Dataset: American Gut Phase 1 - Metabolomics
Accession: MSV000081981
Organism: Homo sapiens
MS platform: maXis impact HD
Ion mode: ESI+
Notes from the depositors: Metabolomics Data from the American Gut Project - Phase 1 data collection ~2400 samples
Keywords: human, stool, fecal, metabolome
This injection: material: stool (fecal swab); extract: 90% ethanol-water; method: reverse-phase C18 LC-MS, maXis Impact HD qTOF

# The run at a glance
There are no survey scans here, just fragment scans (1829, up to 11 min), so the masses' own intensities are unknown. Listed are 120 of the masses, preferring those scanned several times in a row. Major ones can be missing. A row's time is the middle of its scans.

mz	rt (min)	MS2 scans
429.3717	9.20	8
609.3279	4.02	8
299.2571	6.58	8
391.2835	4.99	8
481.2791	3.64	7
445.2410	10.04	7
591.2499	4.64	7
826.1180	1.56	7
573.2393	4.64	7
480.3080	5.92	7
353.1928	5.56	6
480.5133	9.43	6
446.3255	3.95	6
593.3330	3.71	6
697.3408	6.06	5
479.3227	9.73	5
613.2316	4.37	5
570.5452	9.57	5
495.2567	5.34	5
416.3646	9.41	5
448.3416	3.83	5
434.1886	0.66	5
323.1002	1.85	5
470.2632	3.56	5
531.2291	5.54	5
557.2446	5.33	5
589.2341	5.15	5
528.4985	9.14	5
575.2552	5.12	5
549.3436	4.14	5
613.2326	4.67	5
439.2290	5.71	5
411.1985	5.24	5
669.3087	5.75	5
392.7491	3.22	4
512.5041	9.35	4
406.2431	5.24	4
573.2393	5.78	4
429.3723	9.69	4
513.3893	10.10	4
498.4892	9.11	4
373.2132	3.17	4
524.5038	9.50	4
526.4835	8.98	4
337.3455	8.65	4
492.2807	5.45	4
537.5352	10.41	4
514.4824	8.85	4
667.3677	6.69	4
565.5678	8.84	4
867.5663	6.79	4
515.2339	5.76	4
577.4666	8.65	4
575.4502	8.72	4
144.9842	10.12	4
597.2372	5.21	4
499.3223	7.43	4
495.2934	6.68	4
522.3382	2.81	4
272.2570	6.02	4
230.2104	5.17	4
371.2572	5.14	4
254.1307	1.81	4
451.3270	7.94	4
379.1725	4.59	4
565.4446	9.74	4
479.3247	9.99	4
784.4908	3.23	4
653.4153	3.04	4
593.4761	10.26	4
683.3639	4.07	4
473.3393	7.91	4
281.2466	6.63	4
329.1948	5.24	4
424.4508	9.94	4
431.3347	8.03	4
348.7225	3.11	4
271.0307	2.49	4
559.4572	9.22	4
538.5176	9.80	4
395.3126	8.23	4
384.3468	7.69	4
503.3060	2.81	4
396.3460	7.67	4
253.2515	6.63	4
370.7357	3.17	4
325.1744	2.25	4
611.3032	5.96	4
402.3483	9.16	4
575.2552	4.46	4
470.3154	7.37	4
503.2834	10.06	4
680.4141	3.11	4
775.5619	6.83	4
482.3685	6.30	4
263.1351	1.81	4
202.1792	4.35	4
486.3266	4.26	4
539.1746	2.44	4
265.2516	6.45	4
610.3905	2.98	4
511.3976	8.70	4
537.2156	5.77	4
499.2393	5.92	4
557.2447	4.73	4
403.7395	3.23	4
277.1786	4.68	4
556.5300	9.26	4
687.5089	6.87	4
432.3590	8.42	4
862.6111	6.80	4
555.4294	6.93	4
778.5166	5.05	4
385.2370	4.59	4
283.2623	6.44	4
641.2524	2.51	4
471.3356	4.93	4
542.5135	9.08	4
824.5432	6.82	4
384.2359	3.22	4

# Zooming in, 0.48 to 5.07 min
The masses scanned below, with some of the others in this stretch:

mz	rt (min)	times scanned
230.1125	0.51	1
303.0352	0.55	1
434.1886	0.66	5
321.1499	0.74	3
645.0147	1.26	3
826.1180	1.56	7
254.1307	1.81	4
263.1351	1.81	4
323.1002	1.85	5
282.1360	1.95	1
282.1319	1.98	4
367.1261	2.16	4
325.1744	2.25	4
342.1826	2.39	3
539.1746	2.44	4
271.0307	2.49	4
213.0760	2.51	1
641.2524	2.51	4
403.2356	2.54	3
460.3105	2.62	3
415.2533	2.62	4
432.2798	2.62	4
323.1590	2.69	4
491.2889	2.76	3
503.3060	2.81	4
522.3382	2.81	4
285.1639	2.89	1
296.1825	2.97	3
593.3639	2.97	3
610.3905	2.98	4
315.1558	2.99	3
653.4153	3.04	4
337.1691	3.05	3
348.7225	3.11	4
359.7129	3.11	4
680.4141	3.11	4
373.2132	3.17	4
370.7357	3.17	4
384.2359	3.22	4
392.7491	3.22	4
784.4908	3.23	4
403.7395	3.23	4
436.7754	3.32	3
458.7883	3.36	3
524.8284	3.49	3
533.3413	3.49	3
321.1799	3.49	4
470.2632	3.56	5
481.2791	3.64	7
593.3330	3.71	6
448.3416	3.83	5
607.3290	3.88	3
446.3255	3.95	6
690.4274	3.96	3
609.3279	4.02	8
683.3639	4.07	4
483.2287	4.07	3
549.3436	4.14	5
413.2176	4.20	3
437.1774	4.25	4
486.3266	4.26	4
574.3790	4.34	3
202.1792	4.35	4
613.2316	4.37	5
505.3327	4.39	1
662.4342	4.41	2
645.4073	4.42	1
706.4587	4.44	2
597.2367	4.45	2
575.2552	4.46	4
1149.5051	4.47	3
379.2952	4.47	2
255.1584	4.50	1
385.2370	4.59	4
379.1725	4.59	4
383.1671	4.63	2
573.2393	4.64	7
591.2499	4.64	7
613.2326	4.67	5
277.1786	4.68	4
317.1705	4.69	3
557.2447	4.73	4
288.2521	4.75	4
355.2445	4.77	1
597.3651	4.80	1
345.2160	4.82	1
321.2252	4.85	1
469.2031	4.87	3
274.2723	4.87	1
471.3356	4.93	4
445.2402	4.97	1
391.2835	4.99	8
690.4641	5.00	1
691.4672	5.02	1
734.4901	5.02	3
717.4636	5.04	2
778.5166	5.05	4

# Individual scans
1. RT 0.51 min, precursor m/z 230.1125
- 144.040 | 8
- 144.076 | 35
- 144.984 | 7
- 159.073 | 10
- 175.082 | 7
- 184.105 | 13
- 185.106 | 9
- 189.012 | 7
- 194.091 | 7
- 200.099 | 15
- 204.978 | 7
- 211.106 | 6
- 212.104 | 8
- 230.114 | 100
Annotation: Losses from the precursor: 2 H2O to 194.091, CH2O2 to 184.105.

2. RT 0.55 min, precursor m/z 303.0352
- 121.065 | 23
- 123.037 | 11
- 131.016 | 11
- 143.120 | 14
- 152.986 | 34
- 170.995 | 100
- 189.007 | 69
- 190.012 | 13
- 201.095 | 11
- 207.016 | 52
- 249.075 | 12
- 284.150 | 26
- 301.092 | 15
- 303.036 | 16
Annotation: Formula candidates: C8H11F3N2O5P+, score 1.00. Top candidate: [M+H]+ of C8H10F3N2O5P. If C8H11F3N2O5P+: peaks explained: 207.016 C5H8N2O5P+, 189.007 C2H7FN2O5P+, 170.995 C2H5FN2O4P+, 121.065 C5H10FO2+.

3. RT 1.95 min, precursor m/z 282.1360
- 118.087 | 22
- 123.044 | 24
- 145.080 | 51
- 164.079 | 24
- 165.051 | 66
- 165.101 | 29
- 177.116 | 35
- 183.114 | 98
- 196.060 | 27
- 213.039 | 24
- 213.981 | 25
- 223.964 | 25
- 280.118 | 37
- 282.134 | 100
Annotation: Unassigned.

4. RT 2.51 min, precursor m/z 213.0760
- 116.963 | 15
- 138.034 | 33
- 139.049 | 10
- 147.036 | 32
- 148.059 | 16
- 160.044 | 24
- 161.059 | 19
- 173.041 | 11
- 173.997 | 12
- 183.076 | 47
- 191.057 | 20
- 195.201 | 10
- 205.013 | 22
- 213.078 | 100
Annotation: Unknown.

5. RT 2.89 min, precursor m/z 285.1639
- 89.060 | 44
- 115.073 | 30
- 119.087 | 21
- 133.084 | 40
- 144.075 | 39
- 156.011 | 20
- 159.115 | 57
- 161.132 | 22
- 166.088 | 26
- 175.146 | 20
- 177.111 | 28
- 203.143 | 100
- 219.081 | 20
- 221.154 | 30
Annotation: By mass alone: 161.132 C12H17+, 159.115 C12H15+, 89.060 C4H9O2+. Often a marker: 89.060 (polyethylene glycol unit); isomers are possible.

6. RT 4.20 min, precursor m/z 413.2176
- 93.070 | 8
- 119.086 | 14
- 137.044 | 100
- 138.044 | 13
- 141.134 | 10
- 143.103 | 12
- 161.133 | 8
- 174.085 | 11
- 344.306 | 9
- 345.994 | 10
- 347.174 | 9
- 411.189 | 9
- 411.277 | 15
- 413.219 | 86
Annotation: By mass alone: 93.070 C7H9+.

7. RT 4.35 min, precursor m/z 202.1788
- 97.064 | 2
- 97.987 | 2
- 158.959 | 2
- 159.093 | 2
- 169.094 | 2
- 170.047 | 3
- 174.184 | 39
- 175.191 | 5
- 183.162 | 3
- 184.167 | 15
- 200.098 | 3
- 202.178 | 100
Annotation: Likely formula C11H23NO2 ([M+H]+, ion C11H24NO2+). A better scan would help confirm this.
Peaks:
  97.064 C6H9O+
  174.184 C10H24NO+
  202.178 precursor

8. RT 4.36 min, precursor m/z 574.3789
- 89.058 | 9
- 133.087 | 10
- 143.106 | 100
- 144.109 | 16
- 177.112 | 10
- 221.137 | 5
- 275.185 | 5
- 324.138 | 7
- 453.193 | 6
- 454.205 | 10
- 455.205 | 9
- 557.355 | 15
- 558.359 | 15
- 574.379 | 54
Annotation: [M+NH4]+ of C26H52O12; best candidate, uncertain: CCCCCC(=O)OCCOCCOCCOCCOCCOCCOCCOCCOCCOCCO.
Peaks:
  89.058 C4H9O2+
  143.106 C8H15O2+
  177.112 C8H17O4+
  221.137 C10H21O5+
  574.379 precursor
Possible structures for C26H52O12 [M+NH4]+ (probability):
  66% CCCCCC(=O)OCCOCCOCCOCCOCCOCCOCCOCCOCCOCCO
  4% CCC(C)(C)C(=O)OCCOCCOCCOCCOCCOCCOCCOCCOCCOCCO
  30% other

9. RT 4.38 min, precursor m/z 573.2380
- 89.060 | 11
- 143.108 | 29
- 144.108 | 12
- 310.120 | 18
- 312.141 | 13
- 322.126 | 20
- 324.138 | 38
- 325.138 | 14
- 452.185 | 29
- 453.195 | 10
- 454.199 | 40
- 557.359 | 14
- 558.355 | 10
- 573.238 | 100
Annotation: Likely formula C33H33FN2O6 ([M+H]+, ion C33H34FN2O6+). A better scan would help confirm this.
Peaks:
  312.141 C15H22NO6+
  322.126 C16H20NO6+
  573.238 precursor
Possible structures for C33H33FN2O6 [M+H]+ (probability):
  7% CC(C)C1(C(=O)Nc2ccccc2)C(=O)N(CCC2CC(O)CC(=O)O2)C(c2ccc(F)cc2)=C1c1ccc(O)cc1 (in silico)
  3% CC(C)C1(C(=O)Nc2ccccc2)C(=O)N(CCC2CC(O)CC(=O)O2)C(c2ccc(F)cc2O)=C1c1ccccc1 (in silico)
  90% other

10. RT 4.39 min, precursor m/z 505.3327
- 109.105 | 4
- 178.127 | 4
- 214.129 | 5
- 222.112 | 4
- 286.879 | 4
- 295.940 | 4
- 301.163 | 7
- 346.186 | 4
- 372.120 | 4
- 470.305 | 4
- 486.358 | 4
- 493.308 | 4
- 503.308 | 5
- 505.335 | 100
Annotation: Ion formula probably C24H50NaO9+. Another ion of the same compound would help confirm this.

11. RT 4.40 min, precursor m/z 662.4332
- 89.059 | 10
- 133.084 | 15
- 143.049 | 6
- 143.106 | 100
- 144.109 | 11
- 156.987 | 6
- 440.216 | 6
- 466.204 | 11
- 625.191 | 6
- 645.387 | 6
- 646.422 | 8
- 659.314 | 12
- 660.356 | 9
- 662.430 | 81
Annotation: Composition C30H64NO14+; not identified further. A better scan would help confirm this.
Peaks:
  89.059 C4H9O2+
  133.084 C6H13O3+
  143.049 C10H7O+
  143.106 C8H15O2+
  662.430 precursor

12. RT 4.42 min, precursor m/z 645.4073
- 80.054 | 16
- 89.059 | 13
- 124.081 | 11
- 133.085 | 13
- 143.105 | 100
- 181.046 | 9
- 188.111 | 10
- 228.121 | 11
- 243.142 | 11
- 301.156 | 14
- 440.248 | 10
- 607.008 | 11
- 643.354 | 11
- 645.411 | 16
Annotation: Composition C30H61O14+; not identified further. A better scan would help confirm this. Some main peaks are unassigned, so the spectrum may be mixed.

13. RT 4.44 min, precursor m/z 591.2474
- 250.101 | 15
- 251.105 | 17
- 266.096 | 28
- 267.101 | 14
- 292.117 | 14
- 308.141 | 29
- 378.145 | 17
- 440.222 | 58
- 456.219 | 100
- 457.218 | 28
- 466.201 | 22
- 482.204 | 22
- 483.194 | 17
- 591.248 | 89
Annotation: Ion formula probably C33H36FN2O7+.
Peaks:
  250.101 C17H13FN+
  457.218 C26H33O7+
  483.194 C31H28FO4+
  591.248 precursor

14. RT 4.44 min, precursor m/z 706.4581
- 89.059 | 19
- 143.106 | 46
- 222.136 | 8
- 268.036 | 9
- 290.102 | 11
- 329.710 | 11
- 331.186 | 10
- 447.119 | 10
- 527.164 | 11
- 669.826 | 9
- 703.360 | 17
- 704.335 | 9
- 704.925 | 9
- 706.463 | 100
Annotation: By mass alone: 89.059 C4H9O2+. Often a marker: 89.059 (polyethylene glycol unit); isomers are possible.

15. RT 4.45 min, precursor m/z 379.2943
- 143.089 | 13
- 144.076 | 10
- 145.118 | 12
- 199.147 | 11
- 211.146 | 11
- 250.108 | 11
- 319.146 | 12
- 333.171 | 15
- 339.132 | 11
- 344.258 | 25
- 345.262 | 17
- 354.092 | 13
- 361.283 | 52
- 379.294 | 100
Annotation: Ion formula probably C22H39N2O3+. A better scan would help confirm this.

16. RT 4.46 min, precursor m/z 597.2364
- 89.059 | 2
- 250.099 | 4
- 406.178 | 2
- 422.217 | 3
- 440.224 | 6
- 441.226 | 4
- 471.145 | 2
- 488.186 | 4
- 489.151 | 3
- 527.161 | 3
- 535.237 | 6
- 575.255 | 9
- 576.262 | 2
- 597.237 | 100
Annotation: Likely formula C33H35FN2O6 ([M+Na]+, ion C33H35FN2NaO6+). Another ion of the same compound would help confirm this.
Peaks:
  250.099 C15H14FNNa+
  535.237 C32H33FN2NaO3+
  597.237 precursor

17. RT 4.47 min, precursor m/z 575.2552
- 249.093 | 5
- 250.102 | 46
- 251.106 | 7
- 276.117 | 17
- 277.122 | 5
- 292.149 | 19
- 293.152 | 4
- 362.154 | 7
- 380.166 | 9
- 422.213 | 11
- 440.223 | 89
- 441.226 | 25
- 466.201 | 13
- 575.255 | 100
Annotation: Comes out with scan 16, and the two masses fit one molecule, C33H35FN2O6, as [M+Na]+ there and [M+H]+ here. C33H35FN2O6, [M+H]+: para-Hydroxyatorvastatin or an isomer (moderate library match). CC(C)c1c(C(=O)Nc2ccc(O)cc2)c(-c2ccccc2)c(-c2ccc(F)cc2)n1CCC(O)CC(O)CC(=O)O Alternative with the same formula: ortho-Hydroxyatorvastatin (CC(C)c1c(C(=O)Nc2ccccc2O)c(-c2ccccc2)c(-c2ccc(F)cc2)n1CCC(O)CC(O)CC(=O)O).
Peaks:
  250.102 C17H13FN+
  276.117 C19H15FN+
  292.149 C20H19FN+
  362.154 C23H21FNO2+
  575.255 precursor

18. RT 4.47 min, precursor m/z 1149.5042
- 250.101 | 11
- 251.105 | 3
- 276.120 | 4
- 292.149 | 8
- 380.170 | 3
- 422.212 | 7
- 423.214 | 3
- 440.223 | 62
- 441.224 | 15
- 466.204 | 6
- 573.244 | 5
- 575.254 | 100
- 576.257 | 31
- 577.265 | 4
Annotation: Elutes with scan 17, and together they fit one molecule, C33H35FN2O6, as [M+H]+ there and [2M+H]+ here. That would make the ion C66H71F2N4O12+.

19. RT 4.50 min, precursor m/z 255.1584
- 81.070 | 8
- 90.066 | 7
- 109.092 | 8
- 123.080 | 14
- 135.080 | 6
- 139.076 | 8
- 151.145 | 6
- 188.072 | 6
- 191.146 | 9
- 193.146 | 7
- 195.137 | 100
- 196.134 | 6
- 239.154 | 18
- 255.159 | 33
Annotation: Likely formula C14H22O4 ([M+H]+, ion C14H23O4+). A better scan would help confirm this.
Peaks:
  81.070 C6H9+
  123.080 C8H11O+
  135.080 C9H11O+
  195.137 C12H19O2+
  255.159 precursor

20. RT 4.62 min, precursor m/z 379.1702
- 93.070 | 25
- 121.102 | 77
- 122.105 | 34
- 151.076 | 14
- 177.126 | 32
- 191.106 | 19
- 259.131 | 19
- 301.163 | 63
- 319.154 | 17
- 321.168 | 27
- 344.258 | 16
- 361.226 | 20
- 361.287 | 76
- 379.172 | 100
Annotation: Ion formula probably C18H28NaO7+. A better scan would help confirm this.

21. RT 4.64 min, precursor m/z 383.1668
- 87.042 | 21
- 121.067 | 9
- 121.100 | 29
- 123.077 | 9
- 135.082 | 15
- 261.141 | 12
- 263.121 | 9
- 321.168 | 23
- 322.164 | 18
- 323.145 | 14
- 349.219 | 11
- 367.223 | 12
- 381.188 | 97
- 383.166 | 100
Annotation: Ion formula probably C17H28NaO8+. A better scan would help confirm this.

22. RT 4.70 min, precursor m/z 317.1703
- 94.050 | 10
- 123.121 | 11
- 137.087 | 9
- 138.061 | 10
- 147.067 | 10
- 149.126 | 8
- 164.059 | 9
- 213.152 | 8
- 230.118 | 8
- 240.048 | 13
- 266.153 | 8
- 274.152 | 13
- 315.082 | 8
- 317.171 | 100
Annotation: Ion formula probably C17H26NaO4+. Another ion of the same compound would help confirm this.

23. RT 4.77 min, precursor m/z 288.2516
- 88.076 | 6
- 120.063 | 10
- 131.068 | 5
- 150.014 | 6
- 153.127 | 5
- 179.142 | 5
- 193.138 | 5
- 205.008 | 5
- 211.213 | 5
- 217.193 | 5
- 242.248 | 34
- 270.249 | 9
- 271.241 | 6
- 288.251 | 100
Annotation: Composition C16H34NO3+; not identified further. A better scan would help confirm this.

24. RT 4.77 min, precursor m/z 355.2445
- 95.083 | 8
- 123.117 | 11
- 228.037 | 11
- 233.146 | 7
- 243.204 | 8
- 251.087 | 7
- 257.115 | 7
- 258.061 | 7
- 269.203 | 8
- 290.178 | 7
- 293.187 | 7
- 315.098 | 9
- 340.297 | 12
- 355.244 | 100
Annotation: Ion formula probably C18H36NaO5+. Another ion of the same compound would help confirm this.

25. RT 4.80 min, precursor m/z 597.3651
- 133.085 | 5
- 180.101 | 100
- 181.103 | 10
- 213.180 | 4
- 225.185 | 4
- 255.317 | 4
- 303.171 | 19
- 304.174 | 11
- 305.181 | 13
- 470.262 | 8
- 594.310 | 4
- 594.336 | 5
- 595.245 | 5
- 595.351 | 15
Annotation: [M+H]+ of C33H48N4O6; best candidate, uncertain: Stercobilinogen, CCC1C(=O)NC(Cc2[nH]c(Cc3[nH]c(CC4NC(=O)C(C)C4CC)c(C)c3CCC(=O)O)c(CCC(=O)O)c2C)C1C. Likely class: Tetrapyrroles and derivatives.
Peaks:
  180.101 C10H14NO2+
  304.174 C14H26NO6+
  305.181 C12H25N4O5+
  470.262 C26H36N3O5+
Possible structures for C33H48N4O6 [M+H]+ (probability):
  51% Stercobilinogen, CCC1C(=O)NC(Cc2[nH]c(Cc3[nH]c(CC4NC(=O)C(C)C4CC)c(C)c3CCC(=O)O)c(CCC(=O)O)c2C)C1C
  49% other

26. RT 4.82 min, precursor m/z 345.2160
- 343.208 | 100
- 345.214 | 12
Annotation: Ion formula probably C20H29N2O3+. A better scan would help confirm this. Some main peaks are unassigned, so the spectrum may be mixed.

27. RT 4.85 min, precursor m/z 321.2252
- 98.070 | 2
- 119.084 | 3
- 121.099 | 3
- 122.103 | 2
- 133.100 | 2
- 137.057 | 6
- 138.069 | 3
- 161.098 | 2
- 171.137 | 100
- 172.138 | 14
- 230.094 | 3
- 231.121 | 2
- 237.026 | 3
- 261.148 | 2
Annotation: [M+H]+ of C16H32O6, probably 2-[2-[2-(2-hydroxyethoxy)ethoxy]ethoxy]ethyl octanoate, CCCCCCCC(=O)OCCOCCOCCOCCO. Likely class: Fatty Acyls. A better scan would help confirm this.
Peaks:
  171.137 C10H19O2+ (*CCOC(=O)CCCCCCC)
Possible structures for C16H32O6 [M+H]+ (probability):
  73% 2-[2-[2-(2-hydroxyethoxy)ethoxy]ethoxy]ethyl octanoate, CCCCCCCC(=O)OCCOCCOCCOCCO
  27% other

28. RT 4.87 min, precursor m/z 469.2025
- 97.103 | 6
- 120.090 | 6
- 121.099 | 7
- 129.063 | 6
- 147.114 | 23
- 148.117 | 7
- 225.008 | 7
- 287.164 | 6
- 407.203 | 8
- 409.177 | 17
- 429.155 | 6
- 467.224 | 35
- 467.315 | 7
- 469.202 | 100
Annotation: Ion formula probably C21H34NaO10+. A better scan would help confirm this.

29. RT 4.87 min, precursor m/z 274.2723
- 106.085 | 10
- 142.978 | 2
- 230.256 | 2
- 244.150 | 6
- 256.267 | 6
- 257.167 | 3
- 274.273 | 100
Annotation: Composition C16H36NO2+; not identified further. A better scan would help confirm this.

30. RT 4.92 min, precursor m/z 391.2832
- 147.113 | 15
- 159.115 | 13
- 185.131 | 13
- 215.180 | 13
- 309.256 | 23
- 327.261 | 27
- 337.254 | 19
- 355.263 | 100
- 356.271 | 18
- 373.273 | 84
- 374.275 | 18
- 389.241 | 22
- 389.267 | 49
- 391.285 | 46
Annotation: [M+H]+ of C24H38O4; a weak lead is 12-Ketolithocholic acid, CC(CCC(=O)O)C1CCC2C3CCC4CC(O)CCC4(C)C3CC(=O)C12C or something close to it. Likely class: Steroids and steroid derivatives.
Peaks:
  159.115 C12H15+
  185.131 C14H17+
  309.256 C23H33+
  355.263 C24H35O2+
  373.273 C24H37O3+
  391.285 precursor
Possible structures for C24H38O4 [M+H]+ (probability):
  16% 12-Ketolithocholic acid, CC(CCC(=O)O)C1CCC2C3CCC4CC(O)CCC4(C)C3CC(=O)C12C
  5% 3beta-Hydroxy-11-oxo-5beta-cholan-24-oic Acid, CC(CCC(=O)O)C1CCC2C3CCC4CC(O)CCC4(C)C3C(=O)CC12C
  4% 3a,7k-chenodeoxy-cholic-acid, CC(CCC(=O)O)C1CCC2C3C(=O)CC4CC(O)CCC4(C)C3CCC12C
  75% other

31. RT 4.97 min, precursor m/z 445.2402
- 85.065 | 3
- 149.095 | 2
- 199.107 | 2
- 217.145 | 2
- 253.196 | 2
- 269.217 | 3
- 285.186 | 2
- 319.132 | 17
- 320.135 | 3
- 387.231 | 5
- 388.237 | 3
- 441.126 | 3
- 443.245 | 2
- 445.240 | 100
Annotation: Ion formula probably C20H38NaO9+. A better scan would help confirm this.

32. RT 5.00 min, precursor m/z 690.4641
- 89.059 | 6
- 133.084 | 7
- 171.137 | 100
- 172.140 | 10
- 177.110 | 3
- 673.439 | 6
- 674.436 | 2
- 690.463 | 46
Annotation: Likely formula C32H64O14 ([M+NH4]+, ion C32H68NO14+). Likely class: Fatty Acyls. A better scan would help confirm this.
Peaks:
  89.059 C4H9O2+
  171.137 C10H19O2+
  690.463 precursor
Possible structures for C32H64O14 [M+NH4]+ (probability):
  43% CCCCCCCC(=O)OCCOCCOCCOCCOCCOCCOCCOCCOCCOCCOCCOCCO
  4% CCCCC(CC)C(=O)OCCOCCOCCOCCOCCOCCOCCOCCOCCOCCOCCOCCO
  53% other

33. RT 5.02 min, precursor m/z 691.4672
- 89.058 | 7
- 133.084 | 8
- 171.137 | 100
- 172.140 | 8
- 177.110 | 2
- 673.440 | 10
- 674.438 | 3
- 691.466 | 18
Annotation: [M+NH4]+ of C32H64O14; best candidate, uncertain: CCCCCCCC(=O)OCCOCCOCCOCCOCCOCCOCCOCCOCCOCCOCCOCCO. The selected precursor is its M+1 isotope peak.

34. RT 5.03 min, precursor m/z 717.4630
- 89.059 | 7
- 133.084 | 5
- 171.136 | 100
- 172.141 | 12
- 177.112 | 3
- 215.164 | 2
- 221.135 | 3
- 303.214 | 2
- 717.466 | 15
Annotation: Ion formula probably C34H69O15+. A better scan would help confirm this.
Peaks:
  89.059 C4H9O2+
  133.084 C6H13O3+
  171.136 C10H19O2+
  717.466 precursor
Possible structures for C34H68O15 [M+H]+ (probability):
  10% CCCCC(CC)C(=O)OCCOCCOCCOCCOCCOCCOCCOCCOCCOCCOCCOCCOCCO
  9% CCCCCCCC(=O)OCCOCCOCCOCCOCCOCCOCCOCCOCCOCCOCCOCCOCCO
  81% other

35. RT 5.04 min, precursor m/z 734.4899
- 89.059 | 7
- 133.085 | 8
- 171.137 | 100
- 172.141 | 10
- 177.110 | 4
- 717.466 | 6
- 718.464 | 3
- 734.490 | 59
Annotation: [M+NH4]+ of C34H68O15, probably CCCCCCCC(=O)OCCOCCOCCOCCOCCOCCOCCOCCOCCOCCOCCOCCOCCO. Likely class: Fatty Acyls.
Peaks:
  89.059 C4H9O2+ (*CCOCCO)
  133.085 C6H13O3+ (*CCOCCOCCO)
  171.137 C10H19O2+ (*CCOC(=O)CCCCCCC)
  177.110 C8H17O4+ (*CCOCCOCCOCCO)
  734.490 precursor
Possible structures for C34H68O15 [M+NH4]+ (probability):
  74% CCCCCCCC(=O)OCCOCCOCCOCCOCCOCCOCCOCCOCCOCCOCCOCCOCCO
  4% CCCCC(CC)C(=O)OCCOCCOCCOCCOCCOCCOCCOCCOCCOCCOCCOCCOCCO
  22% other

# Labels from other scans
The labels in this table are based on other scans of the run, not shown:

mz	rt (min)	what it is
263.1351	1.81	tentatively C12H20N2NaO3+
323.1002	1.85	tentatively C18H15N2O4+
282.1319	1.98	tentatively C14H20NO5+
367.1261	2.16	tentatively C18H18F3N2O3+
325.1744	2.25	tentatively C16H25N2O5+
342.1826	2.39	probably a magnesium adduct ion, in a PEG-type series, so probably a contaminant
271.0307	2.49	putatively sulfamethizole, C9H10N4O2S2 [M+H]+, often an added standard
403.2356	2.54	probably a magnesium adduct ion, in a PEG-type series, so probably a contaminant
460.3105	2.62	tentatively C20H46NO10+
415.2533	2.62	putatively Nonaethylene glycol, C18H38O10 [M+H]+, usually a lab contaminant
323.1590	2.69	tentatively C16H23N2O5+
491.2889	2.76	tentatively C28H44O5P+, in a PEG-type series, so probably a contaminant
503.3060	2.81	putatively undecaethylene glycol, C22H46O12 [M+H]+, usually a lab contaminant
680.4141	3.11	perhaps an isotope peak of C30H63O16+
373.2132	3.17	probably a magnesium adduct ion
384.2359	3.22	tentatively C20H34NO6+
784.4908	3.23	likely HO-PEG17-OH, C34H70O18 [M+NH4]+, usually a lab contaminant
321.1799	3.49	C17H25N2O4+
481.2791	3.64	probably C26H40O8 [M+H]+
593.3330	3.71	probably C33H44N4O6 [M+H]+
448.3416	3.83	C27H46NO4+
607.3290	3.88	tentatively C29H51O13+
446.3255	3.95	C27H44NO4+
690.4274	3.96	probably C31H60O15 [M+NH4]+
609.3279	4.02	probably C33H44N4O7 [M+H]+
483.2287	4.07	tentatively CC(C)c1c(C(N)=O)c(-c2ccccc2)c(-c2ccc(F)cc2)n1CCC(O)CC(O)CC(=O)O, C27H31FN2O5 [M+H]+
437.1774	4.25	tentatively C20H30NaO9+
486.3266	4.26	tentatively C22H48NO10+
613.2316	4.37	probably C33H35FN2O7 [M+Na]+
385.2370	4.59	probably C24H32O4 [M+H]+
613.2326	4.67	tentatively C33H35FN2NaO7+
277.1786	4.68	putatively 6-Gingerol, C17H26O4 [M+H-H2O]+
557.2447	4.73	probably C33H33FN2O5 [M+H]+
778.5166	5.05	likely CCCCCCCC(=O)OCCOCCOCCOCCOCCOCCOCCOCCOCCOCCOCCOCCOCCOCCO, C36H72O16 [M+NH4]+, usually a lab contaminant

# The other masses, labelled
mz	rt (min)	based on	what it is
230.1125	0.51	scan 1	unknown
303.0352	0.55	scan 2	unknown
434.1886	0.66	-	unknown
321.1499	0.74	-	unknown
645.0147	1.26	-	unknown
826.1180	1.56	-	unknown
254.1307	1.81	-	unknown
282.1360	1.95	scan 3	unknown
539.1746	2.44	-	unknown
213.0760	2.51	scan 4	unknown
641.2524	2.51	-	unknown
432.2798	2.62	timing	probably [M+NH4]+ of the molecule that gives 415.2533 (putatively Nonaethylene glycol), usually a lab contaminant
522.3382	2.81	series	probably an ethoxylated polymer, in a series 44.026 Da apart in neutral mass
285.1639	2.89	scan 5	unknown
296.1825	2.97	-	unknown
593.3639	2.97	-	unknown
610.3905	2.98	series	probably an ethoxylated polymer, in a series 44.026 Da apart in neutral mass
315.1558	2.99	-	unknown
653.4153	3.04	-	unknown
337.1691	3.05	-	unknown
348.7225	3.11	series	probably an ethoxylated polymer, in a series 44.026 Da apart in neutral mass
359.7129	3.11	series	probably an ethoxylated polymer, in a series 44.026 Da apart in neutral mass
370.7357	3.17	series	probably an ethoxylated polymer, in a series 44.026 Da apart in neutral mass
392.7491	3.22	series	probably an ethoxylated polymer, in a series 44.026 Da apart in neutral mass
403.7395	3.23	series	probably an ethoxylated polymer, in a series 44.026 Da apart in neutral mass
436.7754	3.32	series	probably an ethoxylated polymer, in a series 44.026 Da apart in neutral mass
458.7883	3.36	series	probably an ethoxylated polymer, in a series 44.026 Da apart in neutral mass
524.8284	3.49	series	probably an ethoxylated polymer, in a series 44.026 Da apart in neutral mass
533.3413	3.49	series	probably an ethoxylated polymer, in a series 44.026 Da apart in neutral mass
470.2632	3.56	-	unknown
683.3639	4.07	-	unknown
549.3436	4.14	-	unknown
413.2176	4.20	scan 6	unknown
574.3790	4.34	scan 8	tentatively CCCCCC(=O)OCCOCCOCCOCCOCCOCCOCCOCCOCCOCCO, C26H52O12 [M+NH4]+, usually a lab contaminant
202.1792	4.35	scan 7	probably C11H23NO2 [M+H]+
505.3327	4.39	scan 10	tentatively C24H50NaO9+
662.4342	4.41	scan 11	probably C30H64NO14+
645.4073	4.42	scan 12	probably C30H61O14+ (the spectrum may be mixed)
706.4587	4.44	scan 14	unknown
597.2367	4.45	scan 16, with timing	probably [M+Na]+ of the molecule that gives 575.2552 (tentatively para-Hydroxyatorvastatin or an isomer)
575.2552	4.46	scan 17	tentatively para-Hydroxyatorvastatin or an isomer, C33H35FN2O6 [M+H]+
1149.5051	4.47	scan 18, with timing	probably [2M+H]+ of the molecule that gives 575.2552 (tentatively para-Hydroxyatorvastatin or an isomer)
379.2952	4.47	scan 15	tentatively C22H39N2O3+
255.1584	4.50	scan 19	probably C14H22O4 [M+H]+
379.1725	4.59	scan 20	tentatively C18H28NaO7+
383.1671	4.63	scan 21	tentatively C17H28NaO8+
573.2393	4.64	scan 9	probably C33H33FN2O6 [M+H]+
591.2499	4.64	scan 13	tentatively C33H36FN2O7+
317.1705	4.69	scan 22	tentatively C17H26NaO4+
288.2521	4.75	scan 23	probably C16H34NO3+
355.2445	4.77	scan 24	tentatively C18H36NaO5+
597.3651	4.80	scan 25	tentatively Stercobilinogen, C33H48N4O6 [M+H]+
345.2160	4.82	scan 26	tentatively C20H29N2O3+ (the spectrum may be mixed)
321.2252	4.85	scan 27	likely 2-[2-[2-(2-hydroxyethoxy)ethoxy]ethoxy]ethyl octanoate, C16H32O6 [M+H]+, usually a lab contaminant
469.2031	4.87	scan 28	tentatively C21H34NaO10+
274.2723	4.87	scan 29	probably C16H36NO2+
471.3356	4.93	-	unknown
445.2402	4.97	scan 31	tentatively C20H38NaO9+
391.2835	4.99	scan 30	tentatively 12-Ketolithocholic acid or an isomer, C24H38O4 [M+H]+
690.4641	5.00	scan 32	probably C32H64O14 [M+NH4]+, in a PEG-type series, so probably a contaminant
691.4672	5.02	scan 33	perhaps an isotope peak of C32H68NO14+
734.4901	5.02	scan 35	likely CCCCCCCC(=O)OCCOCCOCCOCCOCCOCCOCCOCCOCCOCCOCCOCCOCCO, C34H68O15 [M+NH4]+, usually a lab contaminant
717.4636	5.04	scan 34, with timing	probably [M+H]+ of the molecule that gives 734.4901 (C34H68O15), usually a lab contaminant

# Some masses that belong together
- At 2.62 min, 2 masses probably come from one molecule, putatively Nonaethylene glycol (C18H38O10), usually a lab contaminant: 415.2533 [M+H]+ and 432.2798 [M+NH4]+.
- At 4.46 min, 3 masses probably come from one molecule, tentatively para-Hydroxyatorvastatin or an isomer (C33H35FN2O6): 575.2552 [M+H]+, 597.2367 [M+Na]+ and 1149.5051 [2M+H]+.
- At 5.02 min, 2 masses probably come from one molecule, likely CCCCCCCC(=O)OCCOCCOCCOCCOCCOCCOCCOCCOCCOCCOCCOCCOCCO (C34H68O15), usually a lab contaminant: 734.4901 [M+NH4]+ and 717.4636 [M+H]+.